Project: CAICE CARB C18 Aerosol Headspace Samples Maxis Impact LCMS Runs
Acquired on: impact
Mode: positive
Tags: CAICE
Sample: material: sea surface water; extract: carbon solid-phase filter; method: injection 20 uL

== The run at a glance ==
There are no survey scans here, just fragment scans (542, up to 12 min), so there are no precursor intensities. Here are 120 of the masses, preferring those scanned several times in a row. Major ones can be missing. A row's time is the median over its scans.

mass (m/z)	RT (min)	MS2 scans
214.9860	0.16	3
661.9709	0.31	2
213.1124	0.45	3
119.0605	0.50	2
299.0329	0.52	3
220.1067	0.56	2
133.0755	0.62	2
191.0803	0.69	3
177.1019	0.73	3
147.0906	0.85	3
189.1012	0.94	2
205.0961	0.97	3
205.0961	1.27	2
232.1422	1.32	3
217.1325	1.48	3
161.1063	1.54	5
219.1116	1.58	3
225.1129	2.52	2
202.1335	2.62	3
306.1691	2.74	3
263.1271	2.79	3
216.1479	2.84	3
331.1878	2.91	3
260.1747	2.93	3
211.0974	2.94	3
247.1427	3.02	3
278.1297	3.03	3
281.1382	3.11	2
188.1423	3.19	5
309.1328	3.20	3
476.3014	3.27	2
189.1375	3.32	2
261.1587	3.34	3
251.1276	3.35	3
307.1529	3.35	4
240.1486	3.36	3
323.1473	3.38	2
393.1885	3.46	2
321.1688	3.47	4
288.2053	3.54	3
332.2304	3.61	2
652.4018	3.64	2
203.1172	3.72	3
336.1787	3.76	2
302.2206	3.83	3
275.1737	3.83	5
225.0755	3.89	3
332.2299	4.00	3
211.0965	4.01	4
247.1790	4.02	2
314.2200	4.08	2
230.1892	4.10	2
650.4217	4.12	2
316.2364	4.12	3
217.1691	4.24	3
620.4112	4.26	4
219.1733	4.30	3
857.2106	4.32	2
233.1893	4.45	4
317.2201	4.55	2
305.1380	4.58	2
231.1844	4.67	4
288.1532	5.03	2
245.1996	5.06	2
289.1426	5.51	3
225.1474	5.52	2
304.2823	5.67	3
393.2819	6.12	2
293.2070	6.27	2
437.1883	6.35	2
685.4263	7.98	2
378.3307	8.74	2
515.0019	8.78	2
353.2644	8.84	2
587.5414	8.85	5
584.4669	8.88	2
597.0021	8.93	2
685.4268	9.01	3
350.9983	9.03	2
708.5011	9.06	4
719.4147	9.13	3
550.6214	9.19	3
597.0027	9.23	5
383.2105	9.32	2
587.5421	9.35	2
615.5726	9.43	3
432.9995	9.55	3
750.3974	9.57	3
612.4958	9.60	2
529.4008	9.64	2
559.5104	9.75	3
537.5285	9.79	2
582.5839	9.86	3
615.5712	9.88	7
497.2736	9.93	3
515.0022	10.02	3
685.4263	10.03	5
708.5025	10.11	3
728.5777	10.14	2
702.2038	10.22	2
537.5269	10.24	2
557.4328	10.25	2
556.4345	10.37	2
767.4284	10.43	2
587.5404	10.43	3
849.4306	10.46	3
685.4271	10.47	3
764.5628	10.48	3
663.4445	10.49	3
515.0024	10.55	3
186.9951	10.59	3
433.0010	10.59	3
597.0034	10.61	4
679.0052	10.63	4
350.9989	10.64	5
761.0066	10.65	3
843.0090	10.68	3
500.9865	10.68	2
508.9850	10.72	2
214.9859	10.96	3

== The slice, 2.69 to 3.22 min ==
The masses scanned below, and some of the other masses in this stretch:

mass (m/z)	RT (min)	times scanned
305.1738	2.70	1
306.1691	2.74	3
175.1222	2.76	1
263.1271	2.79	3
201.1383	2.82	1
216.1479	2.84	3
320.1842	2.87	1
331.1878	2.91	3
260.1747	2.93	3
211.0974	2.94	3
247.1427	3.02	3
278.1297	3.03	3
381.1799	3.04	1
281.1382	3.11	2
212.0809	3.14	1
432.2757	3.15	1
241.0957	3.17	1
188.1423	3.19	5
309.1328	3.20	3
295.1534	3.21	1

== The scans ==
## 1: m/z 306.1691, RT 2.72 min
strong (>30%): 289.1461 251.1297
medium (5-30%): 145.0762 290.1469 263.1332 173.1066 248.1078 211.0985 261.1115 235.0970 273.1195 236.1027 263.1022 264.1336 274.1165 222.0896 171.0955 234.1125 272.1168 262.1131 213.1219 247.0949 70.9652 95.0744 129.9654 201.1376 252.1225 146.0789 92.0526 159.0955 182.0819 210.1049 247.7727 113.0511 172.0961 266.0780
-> Precursor loses NH3 to 289.1461, C2H7N to 261.1115. Tentative formulas, best first: C17H24NO4+, score 0.61; C17H25ClN3+, score 0.15. Under C17H24NO4+: assigned ions: 289.1461 C17H21O4+, 261.1115 C15H17O4+, 252.1225 C13H18NO4+, 251.1297 C14H19O4+, 247.0949 C14H15O4+, 235.0970 C13H15O4+, 234.1125 C13H16NO3+, 222.0896 C15H12NO+, 182.0819 C9H12NO3+, 172.0961 C8H14NO3+.

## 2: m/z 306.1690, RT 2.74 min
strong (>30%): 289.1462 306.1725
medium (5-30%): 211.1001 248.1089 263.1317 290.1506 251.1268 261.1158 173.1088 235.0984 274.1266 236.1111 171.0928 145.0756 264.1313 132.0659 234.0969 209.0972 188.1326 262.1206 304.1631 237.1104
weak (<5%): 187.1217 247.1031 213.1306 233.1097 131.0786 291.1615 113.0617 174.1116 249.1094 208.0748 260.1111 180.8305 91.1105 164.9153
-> Ion C18H20N5+, likely [M+H]+ of C18H19N5; structure open.
Peak assignments:
- 306.1725 precursor
- 289.1462 C18H17N4+ (loss of NH3)
- 263.1317 C16H15N4+ (loss of C2H5N)
- 261.1158 C16H13N4+ (loss of C2H7N)
- 251.1268 C15H15N4+ (loss of C3H5N)
- 235.0984 C14H11N4+ (loss of C4H9N)
- 233.1097 C16H13N2+ (loss of C2H7N3)
- 211.1001 C12H11N4+ (loss of C6H9N)
- 187.1217 C12H15N2+ (loss of C6H5N3)
- 173.1088 C11H13N2+ (loss of C7H7N3)
- 171.0928 C11H11N2+ (loss of C7H9N3)
- 145.0756 C9H9N2+ (loss of C9H11N3)

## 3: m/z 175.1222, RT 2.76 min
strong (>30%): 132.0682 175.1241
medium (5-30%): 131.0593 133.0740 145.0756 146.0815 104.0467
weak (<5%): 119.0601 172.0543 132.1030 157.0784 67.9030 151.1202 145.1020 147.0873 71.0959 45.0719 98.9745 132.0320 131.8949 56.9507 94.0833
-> Ion C11H15N2+, likely [M+H]+ of C11H14N2; structure open. A better scan would help confirm this.
Chance of each structure for C11H14N2 [M+H]+:
- 2-Butyl-1H-benzimidazole, CCCCc1nc2ccccc2[nH]1, p=0.39
- something else, p=0.61
Peak assignments:
- 175.1241 precursor
- 145.0756 C9H9N2+ (loss of C2H6)
- 131.0593 C8H7N2+ (loss of C3H8)
- 119.0601 C7H7N2+ (loss of C4H8)

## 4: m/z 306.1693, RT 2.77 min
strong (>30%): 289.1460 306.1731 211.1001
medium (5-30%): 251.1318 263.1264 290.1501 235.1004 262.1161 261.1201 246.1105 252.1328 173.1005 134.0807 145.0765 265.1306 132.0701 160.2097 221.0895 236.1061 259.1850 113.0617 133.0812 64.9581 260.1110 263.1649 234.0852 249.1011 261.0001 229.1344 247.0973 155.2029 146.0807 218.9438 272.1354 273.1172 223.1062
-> Ion C18H20N5+, likely [M+H]+ of C18H19N5; structure open. A better scan would help confirm this.
Peak assignments:
- 306.1731 precursor
- 289.1460 C18H17N4+ (loss of NH3)
- 263.1264 C16H15N4+ (loss of C2H5N)
- 251.1318 C15H15N4+ (loss of C3H5N)
- 247.0973 C15H11N4+ (loss of C3H9N)
- 235.1004 C14H11N4+ (loss of C4H9N)
- 211.1001 C12H11N4+ (loss of C6H9N)
- 145.0765 C9H9N2+ (loss of C9H11N3)

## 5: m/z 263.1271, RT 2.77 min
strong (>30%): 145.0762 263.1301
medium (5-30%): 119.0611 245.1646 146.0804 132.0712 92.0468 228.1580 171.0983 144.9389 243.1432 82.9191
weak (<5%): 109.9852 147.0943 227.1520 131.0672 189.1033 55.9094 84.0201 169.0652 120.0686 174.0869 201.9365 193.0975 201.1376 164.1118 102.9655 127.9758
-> Ion formula probably C16H15N4+. A better scan would help confirm this.
Chance of each structure for C16H14N4 [M+H]+:
- 2-[2-(1H-benzimidazol-2-yl)ethyl]-1H-benzimidazole, c1ccc2[nH]c(CCc3nc4ccccc4[nH]3)nc2c1, p=0.27
- something else, p=0.73
Peak assignments:
- 263.1301 precursor
- 145.0762 C9H9N2+ (loss of C7H6N2)
- 119.0611 C7H7N2+ (loss of C9H8N2)

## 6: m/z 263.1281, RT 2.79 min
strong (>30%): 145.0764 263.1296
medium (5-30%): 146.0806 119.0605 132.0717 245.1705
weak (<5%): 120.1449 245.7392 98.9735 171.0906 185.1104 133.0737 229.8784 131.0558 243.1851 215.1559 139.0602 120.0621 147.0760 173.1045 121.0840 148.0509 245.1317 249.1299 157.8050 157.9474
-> Ion formula probably C16H15N4+. A better scan would help confirm this.
Chance of each structure for C16H14N4 [M+H]+:
- 2-[2-(1H-benzimidazol-2-yl)ethyl]-1H-benzimidazole, c1ccc2[nH]c(CCc3nc4ccccc4[nH]3)nc2c1, p=0.27
- something else, p=0.73
Peak assignments:
- 263.1296 precursor
- 171.0906 C11H11N2+ (loss of C5H4N2)
- 145.0764 C9H9N2+ (loss of C7H6N2)
- 119.0605 C7H7N2+ (loss of C9H8N2)

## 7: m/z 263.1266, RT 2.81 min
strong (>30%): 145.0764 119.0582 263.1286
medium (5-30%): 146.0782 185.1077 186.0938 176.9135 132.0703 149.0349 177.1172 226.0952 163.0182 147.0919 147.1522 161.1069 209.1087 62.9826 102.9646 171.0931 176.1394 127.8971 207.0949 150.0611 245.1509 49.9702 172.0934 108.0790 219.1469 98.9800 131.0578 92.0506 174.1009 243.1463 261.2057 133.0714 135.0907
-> Ion C16H15N4+, likely [M+H]+ of C16H14N4; structure open.
Chance of each structure for C16H14N4 [M+H]+:
- 2-[2-(1H-benzimidazol-2-yl)ethyl]-1H-benzimidazole, c1ccc2[nH]c(CCc3nc4ccccc4[nH]3)nc2c1, p=0.44
- 1-[2-(benzimidazol-1-yl)ethyl]benzimidazole, c1ccc2c(c1)ncn2CCn1cnc2ccccc21, p=0.03
- something else, p=0.53
Peak assignments:
- 263.1286 precursor
- 209.1087 C14H13N2+ (loss of C2H2N2)
- 185.1077 C12H13N2+ (loss of C4H2N2)
- 174.1009 C10H12N3+ (loss of C6H3N)
- 171.0931 C11H11N2+ (loss of C5H4N2)
- 147.0919 C9H11N2+ (loss of C7H4N2)
- 145.0764 C9H9N2+ (loss of C7H6N2)
- 135.0907 C8H11N2+ (loss of C8H4N2)
- 108.0790 C7H10N+ (loss of C9H5N3)
- 92.0506 C6H6N+ (loss of C10H9N3)

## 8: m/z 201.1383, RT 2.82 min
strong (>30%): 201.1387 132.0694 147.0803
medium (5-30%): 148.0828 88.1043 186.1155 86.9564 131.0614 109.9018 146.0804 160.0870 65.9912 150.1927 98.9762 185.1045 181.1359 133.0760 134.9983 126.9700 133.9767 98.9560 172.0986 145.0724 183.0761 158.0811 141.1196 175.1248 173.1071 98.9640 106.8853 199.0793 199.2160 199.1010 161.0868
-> Ion formula probably C13H17N2+. Some main peaks are unassigned, so the spectrum may be mixed.

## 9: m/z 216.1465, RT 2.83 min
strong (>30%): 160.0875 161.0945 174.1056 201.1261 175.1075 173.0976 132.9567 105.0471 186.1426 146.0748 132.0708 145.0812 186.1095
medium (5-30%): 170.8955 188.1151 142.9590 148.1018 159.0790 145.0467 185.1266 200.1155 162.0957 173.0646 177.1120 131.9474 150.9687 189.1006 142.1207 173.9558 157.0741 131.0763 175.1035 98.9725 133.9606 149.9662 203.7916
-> Precursor loses C2H4 to 188.1151, C3H9N to 157.0741.

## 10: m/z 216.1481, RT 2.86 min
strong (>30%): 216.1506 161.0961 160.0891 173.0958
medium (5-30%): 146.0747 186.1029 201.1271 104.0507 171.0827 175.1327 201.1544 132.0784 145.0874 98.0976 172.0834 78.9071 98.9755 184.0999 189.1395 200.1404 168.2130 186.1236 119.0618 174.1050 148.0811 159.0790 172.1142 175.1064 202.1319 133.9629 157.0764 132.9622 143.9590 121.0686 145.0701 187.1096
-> Ion formula probably C13H18N3+. A better scan would help confirm this.

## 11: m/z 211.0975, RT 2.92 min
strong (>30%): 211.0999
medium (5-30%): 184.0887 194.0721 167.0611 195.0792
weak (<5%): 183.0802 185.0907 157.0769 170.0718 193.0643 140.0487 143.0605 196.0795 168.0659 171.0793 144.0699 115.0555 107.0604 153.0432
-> [M+H]+ of C12H10N4; a weak lead is 2,3-Phenazinediamine, Nc1cc2nc3ccccc3nc2cc1N or something close to it. Likely class: Diazanaphthalenes.
Chance of each structure for C12H10N4 [M+H]+:
- 2,3-Phenazinediamine, Nc1cc2nc3ccccc3nc2cc1N, p=0.48
- phenazine-2,8-diamine, Nc1ccc2nc3ccc(N)cc3nc2c1, p=0.05
- phenazine-2,7-diamine, Nc1ccc2nc3cc(N)ccc3nc2c1, p=0.05
- phenazine-1,3-diamine, Nc1cc(N)c2nc3ccccc3nc2c1, p=0.03
- something else, p=0.39
Peak assignments:
- 211.0999 precursor
- 194.0721 C12H8N3+ (loss of NH3)
- 184.0887 C11H10N3+ (loss of HCN)
- 170.0718 C10H8N3+ (loss of C2H3N)
- 167.0611 C11H7N2+ (loss of CH4N2)
- 157.0769 C10H9N2+ (loss of C2H2N2)
- 143.0605 C9H7N2+ (loss of C3H4N2)
- 140.0487 C10H6N+ (loss of C2H5N3)

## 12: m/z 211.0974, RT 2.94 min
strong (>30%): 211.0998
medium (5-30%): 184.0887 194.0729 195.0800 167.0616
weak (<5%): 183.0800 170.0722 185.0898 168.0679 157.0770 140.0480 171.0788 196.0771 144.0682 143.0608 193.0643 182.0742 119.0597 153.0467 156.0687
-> [M+H]+ of C12H10N4; a weak lead is 2,3-Phenazinediamine, Nc1cc2nc3ccccc3nc2cc1N or something close to it. Likely class: Diazanaphthalenes.
Chance of each structure for C12H10N4 [M+H]+:
- 2,3-Phenazinediamine, Nc1cc2nc3ccccc3nc2cc1N, p=0.48
- phenazine-2,8-diamine, Nc1ccc2nc3ccc(N)cc3nc2c1, p=0.05
- phenazine-2,7-diamine, Nc1ccc2nc3cc(N)ccc3nc2c1, p=0.05
- phenazine-1,3-diamine, Nc1cc(N)c2nc3ccccc3nc2c1, p=0.03
- something else, p=0.39
Peak assignments:
- 211.0998 precursor
- 194.0729 C12H8N3+ (loss of NH3)
- 184.0887 C11H10N3+ (loss of HCN)
- 170.0722 C10H8N3+ (loss of C2H3N)
- 167.0616 C11H7N2+ (loss of CH4N2)
- 157.0770 C10H9N2+ (loss of C2H2N2)
- 143.0608 C9H7N2+ (loss of C3H4N2)
- 140.0480 C10H6N+ (loss of C2H5N3)

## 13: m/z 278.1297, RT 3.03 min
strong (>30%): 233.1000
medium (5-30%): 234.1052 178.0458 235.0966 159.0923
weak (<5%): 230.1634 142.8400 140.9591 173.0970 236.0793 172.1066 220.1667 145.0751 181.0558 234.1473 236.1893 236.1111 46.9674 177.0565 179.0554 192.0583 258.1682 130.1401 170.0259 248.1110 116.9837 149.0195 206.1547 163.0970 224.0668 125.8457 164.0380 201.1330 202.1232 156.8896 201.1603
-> Tentative formulas, best first: C14H20N3OS+, score 0.23.

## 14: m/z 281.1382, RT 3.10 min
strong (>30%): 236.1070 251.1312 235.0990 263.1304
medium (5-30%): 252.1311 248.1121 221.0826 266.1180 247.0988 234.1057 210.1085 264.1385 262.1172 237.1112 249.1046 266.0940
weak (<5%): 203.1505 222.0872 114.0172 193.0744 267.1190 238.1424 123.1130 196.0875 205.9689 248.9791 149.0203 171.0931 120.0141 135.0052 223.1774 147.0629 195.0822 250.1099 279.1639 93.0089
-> Ion formula probably C16H17N4O+.
Peak assignments:
- 263.1304 C16H15N4+ (loss of H2O)
- 251.1312 C15H15N4+ (loss of CH2O)
- 247.0988 C15H11N4+
- 235.0990 C14H11N4+ (loss of C2H6O)
- 221.0826 C13H9N4+ (loss of C3H8O)
- 196.0875 C12H10N3+ (loss of C4H7NO)
- 193.0744 C13H9N2+ (loss of C3H8N2O)
- 171.0931 C11H11N2+ (loss of C5H6N2O)

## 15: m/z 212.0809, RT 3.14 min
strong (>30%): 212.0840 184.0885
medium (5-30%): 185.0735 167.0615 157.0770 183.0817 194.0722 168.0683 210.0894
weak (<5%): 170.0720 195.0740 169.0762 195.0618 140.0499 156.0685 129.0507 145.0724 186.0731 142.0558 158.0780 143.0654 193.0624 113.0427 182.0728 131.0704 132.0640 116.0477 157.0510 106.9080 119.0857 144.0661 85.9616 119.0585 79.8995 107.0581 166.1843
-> Ion C12H10N3O+, likely [M+H]+ of C12H9N3O; structure open.
Peak assignments:
- 212.0840 precursor
- 194.0722 C12H8N3+ (loss of H2O)
- 184.0885 C11H10N3+ (loss of CO)
- 182.0728 C11H8N3+ (loss of CH2O)
- 170.0720 C10H8N3+ (loss of C2H2O)
- 169.0762 C11H9N2+ (loss of HNCO)
- 167.0615 C11H7N2+ (loss of CH3NO)
- 157.0770 C10H9N2+ (loss of C2HNO)
- 140.0499 C10H6N+ (loss of C2H4N2O)
- 116.0477 C8H6N+ (loss of C4H4N2O)

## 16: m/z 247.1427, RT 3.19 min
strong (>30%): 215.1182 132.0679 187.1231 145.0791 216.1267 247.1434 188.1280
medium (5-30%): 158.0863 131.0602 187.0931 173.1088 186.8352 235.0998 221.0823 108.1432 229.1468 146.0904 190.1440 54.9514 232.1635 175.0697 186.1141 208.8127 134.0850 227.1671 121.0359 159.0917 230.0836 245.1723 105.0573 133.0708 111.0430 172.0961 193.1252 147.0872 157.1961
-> Ion formula probably C14H19N2O2+.
Peak assignments:
- 247.1434 precursor
- 215.1182 C13H15N2O+ (loss of CH4O)
- 187.1231 C12H15N2+ (loss of C2H4O2)
- 173.1088 C11H13N2+ (loss of C3H6O2)
- 131.0602 C8H7N2+ (loss of C6H12O2)
- 111.0430 C6H7O2+ (loss of C8H12N2)

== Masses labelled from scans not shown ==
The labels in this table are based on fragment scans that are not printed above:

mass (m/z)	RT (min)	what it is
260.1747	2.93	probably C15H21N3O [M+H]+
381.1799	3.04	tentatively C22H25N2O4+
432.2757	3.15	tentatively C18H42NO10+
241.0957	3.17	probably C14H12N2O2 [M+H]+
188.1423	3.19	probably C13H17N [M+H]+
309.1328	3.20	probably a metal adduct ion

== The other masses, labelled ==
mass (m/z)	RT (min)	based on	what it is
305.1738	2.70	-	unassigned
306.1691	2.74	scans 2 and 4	probably C18H19N5 [M+H]+
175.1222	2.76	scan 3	probably C11H14N2 [M+H]+
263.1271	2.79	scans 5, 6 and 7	probably C16H14N4 [M+H]+
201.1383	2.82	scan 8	tentatively C13H17N2+ (the spectrum may be mixed)
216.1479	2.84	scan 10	tentatively C13H18N3+
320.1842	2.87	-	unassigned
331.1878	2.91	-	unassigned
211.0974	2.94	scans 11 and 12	tentatively 2,3-Phenazinediamine or an isomer, C12H10N4 [M+H]+
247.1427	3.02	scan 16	tentatively C14H19N2O2+
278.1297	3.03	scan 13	unassigned
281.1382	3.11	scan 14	tentatively C16H17N4O+
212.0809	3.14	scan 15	probably C12H9N3O [M+H]+
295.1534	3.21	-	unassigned